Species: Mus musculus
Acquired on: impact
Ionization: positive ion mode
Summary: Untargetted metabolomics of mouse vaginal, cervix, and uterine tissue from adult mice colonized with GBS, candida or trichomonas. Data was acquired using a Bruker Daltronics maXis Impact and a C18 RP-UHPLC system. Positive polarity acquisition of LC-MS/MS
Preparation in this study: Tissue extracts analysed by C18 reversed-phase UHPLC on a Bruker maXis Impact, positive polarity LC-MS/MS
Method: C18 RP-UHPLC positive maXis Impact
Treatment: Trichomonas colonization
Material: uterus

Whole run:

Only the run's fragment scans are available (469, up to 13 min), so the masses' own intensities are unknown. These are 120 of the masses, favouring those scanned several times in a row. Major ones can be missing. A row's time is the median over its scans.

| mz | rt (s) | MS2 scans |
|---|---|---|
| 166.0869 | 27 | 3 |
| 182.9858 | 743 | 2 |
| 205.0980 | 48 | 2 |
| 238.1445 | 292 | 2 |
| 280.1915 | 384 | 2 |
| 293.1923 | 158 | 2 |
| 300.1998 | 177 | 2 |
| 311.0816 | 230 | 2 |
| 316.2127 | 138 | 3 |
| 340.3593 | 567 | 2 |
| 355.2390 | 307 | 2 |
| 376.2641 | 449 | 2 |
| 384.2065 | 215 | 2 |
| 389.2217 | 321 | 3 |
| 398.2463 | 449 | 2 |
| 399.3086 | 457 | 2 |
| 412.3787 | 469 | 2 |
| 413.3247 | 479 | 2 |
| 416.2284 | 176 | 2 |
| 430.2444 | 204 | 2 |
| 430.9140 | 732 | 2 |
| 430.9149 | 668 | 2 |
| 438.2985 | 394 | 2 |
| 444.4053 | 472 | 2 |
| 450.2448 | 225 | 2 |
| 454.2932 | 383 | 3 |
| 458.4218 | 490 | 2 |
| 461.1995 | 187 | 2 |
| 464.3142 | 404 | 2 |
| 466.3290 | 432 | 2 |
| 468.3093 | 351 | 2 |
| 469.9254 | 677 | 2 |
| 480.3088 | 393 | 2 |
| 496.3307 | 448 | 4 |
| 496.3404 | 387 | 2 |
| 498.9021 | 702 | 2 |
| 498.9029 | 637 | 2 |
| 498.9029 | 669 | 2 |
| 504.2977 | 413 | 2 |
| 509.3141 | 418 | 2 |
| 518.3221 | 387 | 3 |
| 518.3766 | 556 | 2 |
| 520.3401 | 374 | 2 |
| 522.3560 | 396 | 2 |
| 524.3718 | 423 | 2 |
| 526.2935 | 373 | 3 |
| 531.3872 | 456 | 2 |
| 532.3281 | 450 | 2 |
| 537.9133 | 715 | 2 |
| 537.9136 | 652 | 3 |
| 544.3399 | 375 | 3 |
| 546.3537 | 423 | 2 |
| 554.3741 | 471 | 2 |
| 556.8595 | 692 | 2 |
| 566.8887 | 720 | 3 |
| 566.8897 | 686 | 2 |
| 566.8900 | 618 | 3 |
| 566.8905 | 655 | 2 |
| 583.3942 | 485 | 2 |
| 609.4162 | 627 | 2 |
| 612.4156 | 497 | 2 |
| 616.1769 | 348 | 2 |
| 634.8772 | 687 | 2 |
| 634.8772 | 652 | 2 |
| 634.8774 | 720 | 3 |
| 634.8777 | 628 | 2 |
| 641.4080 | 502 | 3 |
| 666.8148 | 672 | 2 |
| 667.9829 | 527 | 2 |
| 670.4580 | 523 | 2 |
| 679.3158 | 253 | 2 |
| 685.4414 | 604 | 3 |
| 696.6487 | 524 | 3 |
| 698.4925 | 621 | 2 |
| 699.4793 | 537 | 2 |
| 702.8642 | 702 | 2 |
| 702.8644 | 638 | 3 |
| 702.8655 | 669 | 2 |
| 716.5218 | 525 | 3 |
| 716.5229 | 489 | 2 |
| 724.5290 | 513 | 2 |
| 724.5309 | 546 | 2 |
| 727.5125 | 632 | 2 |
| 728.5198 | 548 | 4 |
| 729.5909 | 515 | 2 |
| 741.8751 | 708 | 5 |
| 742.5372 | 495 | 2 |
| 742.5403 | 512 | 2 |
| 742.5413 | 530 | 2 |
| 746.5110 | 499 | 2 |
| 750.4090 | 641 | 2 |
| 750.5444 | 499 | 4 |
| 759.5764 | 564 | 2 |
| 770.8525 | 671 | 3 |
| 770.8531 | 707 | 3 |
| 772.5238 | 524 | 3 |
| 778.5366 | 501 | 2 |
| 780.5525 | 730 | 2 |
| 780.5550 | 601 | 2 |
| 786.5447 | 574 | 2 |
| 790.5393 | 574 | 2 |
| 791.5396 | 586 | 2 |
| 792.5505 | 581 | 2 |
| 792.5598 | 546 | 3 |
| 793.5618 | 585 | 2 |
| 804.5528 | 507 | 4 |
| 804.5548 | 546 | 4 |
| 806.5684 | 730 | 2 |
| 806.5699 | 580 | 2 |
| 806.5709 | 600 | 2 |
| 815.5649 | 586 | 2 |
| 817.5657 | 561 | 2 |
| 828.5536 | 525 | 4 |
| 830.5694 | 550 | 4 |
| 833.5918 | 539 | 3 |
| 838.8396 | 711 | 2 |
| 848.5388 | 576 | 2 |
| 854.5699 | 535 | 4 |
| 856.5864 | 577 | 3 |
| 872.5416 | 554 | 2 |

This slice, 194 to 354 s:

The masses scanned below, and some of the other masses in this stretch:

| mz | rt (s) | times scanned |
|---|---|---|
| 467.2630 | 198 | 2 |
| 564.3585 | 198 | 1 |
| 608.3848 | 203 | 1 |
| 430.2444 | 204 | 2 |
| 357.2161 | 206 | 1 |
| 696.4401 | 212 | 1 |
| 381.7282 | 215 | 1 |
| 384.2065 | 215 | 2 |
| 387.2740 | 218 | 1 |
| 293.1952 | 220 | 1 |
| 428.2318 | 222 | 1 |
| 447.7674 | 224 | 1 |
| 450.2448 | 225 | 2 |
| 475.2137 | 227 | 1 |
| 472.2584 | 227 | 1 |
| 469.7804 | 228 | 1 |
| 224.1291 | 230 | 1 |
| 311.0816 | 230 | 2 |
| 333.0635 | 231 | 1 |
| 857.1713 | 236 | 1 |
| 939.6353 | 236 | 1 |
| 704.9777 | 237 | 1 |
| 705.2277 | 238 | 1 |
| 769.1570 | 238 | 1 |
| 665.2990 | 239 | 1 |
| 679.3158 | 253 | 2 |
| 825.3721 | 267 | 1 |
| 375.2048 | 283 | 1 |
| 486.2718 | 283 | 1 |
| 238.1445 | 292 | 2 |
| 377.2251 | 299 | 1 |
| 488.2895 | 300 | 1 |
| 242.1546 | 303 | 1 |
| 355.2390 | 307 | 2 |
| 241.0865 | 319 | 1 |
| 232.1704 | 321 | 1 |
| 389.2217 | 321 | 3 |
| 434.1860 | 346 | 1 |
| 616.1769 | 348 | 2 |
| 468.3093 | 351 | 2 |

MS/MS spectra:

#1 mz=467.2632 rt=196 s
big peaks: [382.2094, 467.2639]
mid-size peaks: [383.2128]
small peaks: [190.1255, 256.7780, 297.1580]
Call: Ion formula probably C24H36N4NaO4+.
Peak formulas, by exact mass: 467.2639 C24H36N4NaO4+ precursor; 382.2094 C20H29N3NaO3+ (loss of C4H7NO)
Candidates for C24H36N4O4 [M+Na]+, with the chance of each: CCCNC(=O)N(C)CC1Oc2ncc(C3=CCCC3)cc2C(=O)N(C(C)CO)CC1C: 7%; CC(C)NC(=O)N1CCC(CC(=O)O)C(CCN2CC3CC(C2)c2cccc(=O)n2C3)C1: 4%; none of these: 89%

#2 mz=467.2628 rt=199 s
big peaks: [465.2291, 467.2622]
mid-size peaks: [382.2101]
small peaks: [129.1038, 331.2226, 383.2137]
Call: Ion formula probably C24H36N4NaO4+. A better scan would help confirm this.

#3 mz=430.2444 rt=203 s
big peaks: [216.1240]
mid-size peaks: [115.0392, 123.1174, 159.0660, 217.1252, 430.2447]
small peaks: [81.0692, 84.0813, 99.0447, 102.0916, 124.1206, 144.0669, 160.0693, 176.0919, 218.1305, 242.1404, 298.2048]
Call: Likely COC(=O)CCC(=O)OCCN1C(C)(C)CC(OC(=O)CCC(=O)OC)CC1(C)C (C21H35NO8, [M+H]+). Likely class: Carboxylic acids and derivatives.
Peak formulas, by exact mass: 430.2447 C21H36NO8+ precursor; 242.1404 C12H20NO4+; 216.1240 C10H18NO4+; 159.0660 C7H11O4+; 123.1174 C9H15+; 115.0392 C5H7O3+; 102.0916 C5H12NO+; 99.0447 C5H7O2+
Candidates for C21H35NO8 [M+H]+, with the chance of each: COC(=O)CCC(=O)OCCN1C(C)(C)CC(OC(=O)CCC(=O)OC)CC1(C)C: 78%; none of these: 22%

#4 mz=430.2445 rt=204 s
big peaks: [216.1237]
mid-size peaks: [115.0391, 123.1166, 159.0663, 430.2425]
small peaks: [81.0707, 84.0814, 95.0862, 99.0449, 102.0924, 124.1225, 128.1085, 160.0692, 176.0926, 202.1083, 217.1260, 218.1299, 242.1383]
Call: Likely COC(=O)CCC(=O)OCCN1C(C)(C)CC(OC(=O)CCC(=O)OC)CC1(C)C (C21H35NO8, [M+H]+). Likely class: Carboxylic acids and derivatives.
Peak formulas, by exact mass: 430.2425 C21H36NO8+ precursor; 242.1383 C12H20NO4+; 216.1237 C10H18NO4+; 159.0663 C7H11O4+; 123.1166 C9H15+; 115.0391 C5H7O3+; 102.0924 C5H12NO+; 99.0449 C5H7O2+; 84.0814 C5H10N+ tetrahydropyridinium (piperidine type)
Candidates for C21H35NO8 [M+H]+, with the chance of each: COC(=O)CCC(=O)OCCN1C(C)(C)CC(OC(=O)CCC(=O)OC)CC1(C)C: 78%; none of these: 22%

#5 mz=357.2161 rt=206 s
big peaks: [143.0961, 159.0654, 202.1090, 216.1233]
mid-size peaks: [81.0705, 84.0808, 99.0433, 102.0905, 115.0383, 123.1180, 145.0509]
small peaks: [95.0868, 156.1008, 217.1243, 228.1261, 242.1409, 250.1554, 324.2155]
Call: Reads as magnesium adduct ion (MgC17H34N2O2Cl+).

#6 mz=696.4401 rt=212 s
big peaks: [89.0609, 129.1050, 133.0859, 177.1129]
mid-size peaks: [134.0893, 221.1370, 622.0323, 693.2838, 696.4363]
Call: Likely HO-PEG15-OH, OCCOCCOCCOCCOCCOCCOCCOCCOCCOCCOCCOCCOCCOCCOCCO (C30H62O16, [M+NH4]+).
Peak formulas, by exact mass: 696.4363 C30H66NO16+ precursor; 177.1129 C8H17O4+; 133.0859 C6H13O3+; 89.0609 C4H9O2+
Candidates for C30H62O16 [M+NH4]+, with the chance of each: HO-PEG15-OH, OCCOCCOCCOCCOCCOCCOCCOCCOCCOCCOCCOCCOCCOCCOCCO: 79%; none of these: 21%

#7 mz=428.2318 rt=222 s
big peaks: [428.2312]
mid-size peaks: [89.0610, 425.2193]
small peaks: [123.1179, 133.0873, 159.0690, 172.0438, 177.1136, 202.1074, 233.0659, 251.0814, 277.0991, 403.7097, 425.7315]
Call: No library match. No formula scored well. By mass alone: 133.0873 C6H13O3+, 123.1179 C9H15+, 89.0610 C4H9O2+.

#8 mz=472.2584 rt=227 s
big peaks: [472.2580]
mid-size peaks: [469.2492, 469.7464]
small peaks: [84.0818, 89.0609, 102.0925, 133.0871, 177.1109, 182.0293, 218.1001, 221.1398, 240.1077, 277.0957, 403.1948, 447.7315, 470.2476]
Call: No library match. No formula scored well. By mass alone: 133.0871 C6H13O3+, 102.0925 C5H12NO+, 89.0609 C4H9O2+, 84.0818 C5H10N+.

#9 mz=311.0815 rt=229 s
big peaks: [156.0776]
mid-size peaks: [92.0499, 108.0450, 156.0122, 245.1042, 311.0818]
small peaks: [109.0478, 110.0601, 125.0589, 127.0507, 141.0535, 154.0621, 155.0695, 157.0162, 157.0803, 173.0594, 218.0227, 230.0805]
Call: Likely Sulfadimethoxine, COc1cc(NS(=O)(=O)c2ccc(N)cc2)nc(OC)n1 (C12H14N4O4S, [M+H]+). Likely class: Benzene and substituted derivatives.
Peak formulas, by exact mass: 311.0818 C12H15N4O4S+ precursor; 245.1042 C12H13N4O2+ (loss of H2O2S); 218.0227 C6H8N3O4S+ (loss of C6H7N); 156.0776 C6H10N3O2+; 156.0122 C6H6NO2S+; 154.0621 C6H8N3O2+; 108.0450 C6H6NO+; 92.0499 C6H6N+
Candidates for C12H14N4O4S [M+H]+, with the chance of each: Sulfadimethoxine, COc1cc(NS(=O)(=O)c2ccc(N)cc2)nc(OC)n1: 79%; sulphamoprine, COc1cc(OC)nc(NS(=O)(=O)c2ccc(N)cc2)n1: 9%; Sulfadoxine, COc1ncnc(NS(=O)(=O)c2ccc(N)cc2)c1OC: 5%; none of these: 7%

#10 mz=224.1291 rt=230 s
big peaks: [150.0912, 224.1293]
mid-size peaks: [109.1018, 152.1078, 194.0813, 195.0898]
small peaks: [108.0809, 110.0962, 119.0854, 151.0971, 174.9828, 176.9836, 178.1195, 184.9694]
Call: Ion formula probably C12H18NO3+.
Peak formulas, by exact mass: 224.1293 C12H18NO3+ precursor; 195.0898 C10H13NO3+•; 194.0813 C10H12NO3+ (loss of C2H6); 152.1078 C9H14NO+ (loss of C3H4O2); 150.0912 C9H12NO+ (loss of C3H6O2); 119.0854 C9H11+; 110.0962 C7H12N+; 109.1018 C8H13+; 108.0809 C7H10N+

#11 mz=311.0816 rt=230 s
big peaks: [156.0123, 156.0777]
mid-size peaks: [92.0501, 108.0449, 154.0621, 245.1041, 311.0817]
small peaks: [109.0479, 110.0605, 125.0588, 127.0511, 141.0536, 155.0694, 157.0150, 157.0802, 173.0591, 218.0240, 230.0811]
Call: Likely Sulfadimethoxine, COc1cc(NS(=O)(=O)c2ccc(N)cc2)nc(OC)n1 (C12H14N4O4S, [M+H]+). Likely class: Benzene and substituted derivatives.
Peak formulas, by exact mass: 311.0817 C12H15N4O4S+ precursor; 245.1041 C12H13N4O2+ (loss of H2O2S); 218.0240 C6H8N3O4S+ (loss of C6H7N); 156.0777 C6H10N3O2+; 156.0123 C6H6NO2S+; 154.0621 C6H8N3O2+; 108.0449 C6H6NO+; 92.0501 C6H6N+
Candidates for C12H14N4O4S [M+H]+, with the chance of each: Sulfadimethoxine, COc1cc(NS(=O)(=O)c2ccc(N)cc2)nc(OC)n1: 79%; sulphamoprine, COc1cc(OC)nc(NS(=O)(=O)c2ccc(N)cc2)n1: 9%; Sulfadoxine, COc1ncnc(NS(=O)(=O)c2ccc(N)cc2)c1OC: 5%; none of these: 7%

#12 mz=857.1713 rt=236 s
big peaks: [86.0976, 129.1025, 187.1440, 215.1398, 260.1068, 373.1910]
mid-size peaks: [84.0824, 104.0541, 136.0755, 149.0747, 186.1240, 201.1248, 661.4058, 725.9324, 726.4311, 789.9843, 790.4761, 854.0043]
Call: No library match. No formula scored well. By mass alone: 86.0976 C5H12N+.

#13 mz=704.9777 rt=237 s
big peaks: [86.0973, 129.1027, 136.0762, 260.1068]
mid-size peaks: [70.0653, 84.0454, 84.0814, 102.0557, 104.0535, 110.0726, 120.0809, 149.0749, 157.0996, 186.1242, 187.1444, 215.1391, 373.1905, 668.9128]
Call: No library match. No formula scored well. By mass alone: 120.0809 C8H10N+, 102.0557 C4H8NO2+, 86.0973 C5H12N+, 84.0814 C5H10N+, 84.0454 C4H6NO+, 70.0653 C4H8N+.

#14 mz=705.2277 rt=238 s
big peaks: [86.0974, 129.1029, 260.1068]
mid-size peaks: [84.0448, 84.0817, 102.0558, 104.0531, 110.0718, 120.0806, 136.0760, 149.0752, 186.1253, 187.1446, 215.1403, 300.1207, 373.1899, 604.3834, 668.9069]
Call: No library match. No formula scored well. By mass alone: 120.0806 C8H10N+, 102.0558 C4H8NO2+, 86.0974 C5H12N+, 84.0817 C5H10N+, 84.0448 C4H6NO+.

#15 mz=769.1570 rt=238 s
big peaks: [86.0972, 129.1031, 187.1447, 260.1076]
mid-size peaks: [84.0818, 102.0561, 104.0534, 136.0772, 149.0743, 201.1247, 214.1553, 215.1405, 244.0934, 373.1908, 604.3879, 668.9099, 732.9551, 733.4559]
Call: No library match. No formula scored well. By mass alone: 136.0772 C8H10NO+, 102.0561 C4H8NO2+, 86.0972 C5H12N+, 84.0818 C5H10N+.

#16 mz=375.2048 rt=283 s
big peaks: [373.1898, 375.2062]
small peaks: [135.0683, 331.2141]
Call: Ion formula probably C24H27N2O2+. A better scan would help confirm this.

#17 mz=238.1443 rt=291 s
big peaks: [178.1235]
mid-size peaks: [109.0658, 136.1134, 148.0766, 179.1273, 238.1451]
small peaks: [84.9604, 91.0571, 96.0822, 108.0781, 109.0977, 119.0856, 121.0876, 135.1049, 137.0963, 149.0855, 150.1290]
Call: C13H20NO3+; most likely C13H19NO3 as [M+H]+. No structure assigned.
Peak formulas, by exact mass: 238.1451 C13H20NO3+ precursor; 178.1235 C11H16NO+ (loss of C2H4O2); 150.1290 C10H16N+ (loss of C3H4O3); 148.0766 C9H10NO+ (loss of C4H10O2); 137.0963 C9H13O+; 136.1134 C9H14N+; 119.0856 C9H11+; 109.0658 C7H9O+

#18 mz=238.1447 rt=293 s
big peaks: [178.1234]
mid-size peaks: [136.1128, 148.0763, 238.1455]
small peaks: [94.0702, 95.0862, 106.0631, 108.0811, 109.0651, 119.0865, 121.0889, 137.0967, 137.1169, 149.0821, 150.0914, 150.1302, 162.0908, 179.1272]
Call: C13H20NO3+; most likely C13H19NO3 as [M+H]+. No structure assigned.
Peak formulas, by exact mass: 238.1455 C13H20NO3+ precursor; 178.1234 C11H16NO+ (loss of C2H4O2); 148.0763 C9H10NO+ (loss of C4H10O2); 137.0967 C9H13O+; 136.1128 C9H14N+; 119.0865 C9H11+; 109.0651 C7H9O+

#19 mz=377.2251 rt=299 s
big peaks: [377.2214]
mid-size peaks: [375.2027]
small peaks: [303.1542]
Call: Ion formula probably C24H29N2O2+. A better scan would help confirm this.

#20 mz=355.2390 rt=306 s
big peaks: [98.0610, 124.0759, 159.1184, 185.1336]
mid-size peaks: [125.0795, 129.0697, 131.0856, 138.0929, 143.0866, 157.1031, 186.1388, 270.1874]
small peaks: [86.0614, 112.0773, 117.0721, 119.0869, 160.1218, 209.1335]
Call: Ion formula probably C22H31N2O2+.
Peak formulas, by exact mass: 270.1874 C18H24NO+ (loss of C4H7NO); 209.1335 C16H17+; 185.1336 C14H17+; 159.1184 C12H15+; 143.0866 C11H11+; 138.0929 C8H12NO+; 131.0856 C10H11+; 129.0697 C10H9+; 124.0759 C7H10NO+; 119.0869 C9H11+; 112.0773 C6H10NO+; 98.0610 C5H8NO+; 86.0614 C4H8NO+

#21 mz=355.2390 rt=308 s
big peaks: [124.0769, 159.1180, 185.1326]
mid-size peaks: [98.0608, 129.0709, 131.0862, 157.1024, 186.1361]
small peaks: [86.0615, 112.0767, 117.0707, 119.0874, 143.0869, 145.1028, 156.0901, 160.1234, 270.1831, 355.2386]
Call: Ion formula probably C22H31N2O2+.
Peak formulas, by exact mass: 355.2386 C22H31N2O2+ precursor; 185.1326 C14H17+; 159.1180 C12H15+; 157.1024 C12H13+; 145.1028 C11H13+; 143.0869 C11H11+; 131.0862 C10H11+; 129.0709 C10H9+; 124.0769 C7H10NO+; 117.0707 C9H9+; 112.0767 C6H10NO+; 98.0608 C5H8NO+; 86.0615 C4H8NO+

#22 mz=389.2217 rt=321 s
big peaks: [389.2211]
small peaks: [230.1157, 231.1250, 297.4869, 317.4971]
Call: Ion formula probably C23H30N2NaO2+. A better scan would help confirm this.
Peak formulas, by exact mass: 389.2211 C23H30N2NaO2+ precursor; 230.1157 C12H17NNaO2+

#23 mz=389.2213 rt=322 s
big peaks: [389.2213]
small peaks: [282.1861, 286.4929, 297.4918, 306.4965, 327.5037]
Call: Ion formula probably C21H25N8+. A better scan would help confirm this.

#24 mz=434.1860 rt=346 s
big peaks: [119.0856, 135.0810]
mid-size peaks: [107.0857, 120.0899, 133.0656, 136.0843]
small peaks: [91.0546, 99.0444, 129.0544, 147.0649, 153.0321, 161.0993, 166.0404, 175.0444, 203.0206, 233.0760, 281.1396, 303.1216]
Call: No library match. No formula scored well. By mass alone: 119.0856 C9H11+, 107.0857 C8H11+.

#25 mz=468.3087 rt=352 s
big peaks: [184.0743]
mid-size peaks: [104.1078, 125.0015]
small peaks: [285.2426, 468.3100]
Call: Composition C22H47NO7P+; not identified further. Likely class: Glycerophospholipids.
Peak formulas, by exact mass: 468.3100 C22H47NO7P+ precursor; 285.2426 C17H33O3+; 184.0743 C5H15NO4P+; 104.1078 C5H14NO+

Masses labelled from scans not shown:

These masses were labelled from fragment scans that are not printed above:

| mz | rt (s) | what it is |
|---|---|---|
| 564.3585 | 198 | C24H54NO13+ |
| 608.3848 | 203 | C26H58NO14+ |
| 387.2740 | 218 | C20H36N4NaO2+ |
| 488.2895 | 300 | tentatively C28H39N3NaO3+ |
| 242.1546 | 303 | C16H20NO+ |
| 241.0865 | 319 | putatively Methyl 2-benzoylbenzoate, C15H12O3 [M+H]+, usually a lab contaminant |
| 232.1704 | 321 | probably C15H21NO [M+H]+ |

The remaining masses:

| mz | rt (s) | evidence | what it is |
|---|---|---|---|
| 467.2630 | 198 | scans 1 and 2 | tentatively C24H36N4NaO4+ |
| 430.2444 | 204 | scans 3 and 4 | likely COC(=O)CCC(=O)OCCN1C(C)(C)CC(OC(=O)CCC(=O)OC)CC1(C)C, C21H35NO8 [M+H]+, usually a lab contaminant |
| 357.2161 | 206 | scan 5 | probably a magnesium adduct ion |
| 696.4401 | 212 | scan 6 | likely HO-PEG15-OH, C30H62O16 [M+NH4]+, usually a lab contaminant |
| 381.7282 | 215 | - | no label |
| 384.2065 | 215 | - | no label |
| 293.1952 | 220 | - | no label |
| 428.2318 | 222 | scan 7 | no label |
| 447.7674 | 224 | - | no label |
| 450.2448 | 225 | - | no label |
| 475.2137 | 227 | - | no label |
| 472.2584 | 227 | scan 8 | no label |
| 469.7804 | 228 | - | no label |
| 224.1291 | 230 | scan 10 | tentatively C12H18NO3+ |
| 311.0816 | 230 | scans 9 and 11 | likely Sulfadimethoxine, C12H14N4O4S [M+H]+, often an added standard |
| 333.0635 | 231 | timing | probably [M+Na]+ of the molecule that gives 311.0816 (likely Sulfadimethoxine), often an added standard |
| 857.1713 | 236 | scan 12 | no label |
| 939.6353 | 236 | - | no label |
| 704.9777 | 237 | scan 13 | no label |
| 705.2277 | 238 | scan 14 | no label |
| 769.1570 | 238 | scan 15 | no label |
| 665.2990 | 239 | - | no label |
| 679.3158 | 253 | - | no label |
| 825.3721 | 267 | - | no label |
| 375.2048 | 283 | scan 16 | tentatively C24H27N2O2+ |
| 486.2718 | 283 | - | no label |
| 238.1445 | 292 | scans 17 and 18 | probably C13H19NO3 [M+H]+ |
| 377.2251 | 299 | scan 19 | tentatively C24H29N2O2+ |
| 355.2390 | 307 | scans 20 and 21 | tentatively C22H31N2O2+ |
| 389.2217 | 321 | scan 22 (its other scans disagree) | tentatively C23H30N2NaO2+ |
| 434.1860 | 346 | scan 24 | no label |
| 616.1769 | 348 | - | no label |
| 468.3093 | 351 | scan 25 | C22H47NO7P+ |

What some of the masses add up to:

- At 230 s, 2 masses probably come from one molecule, likely Sulfadimethoxine (C12H14N4O4S), often an added standard: 311.0816 [M+H]+ and 333.0635 [M+Na]+.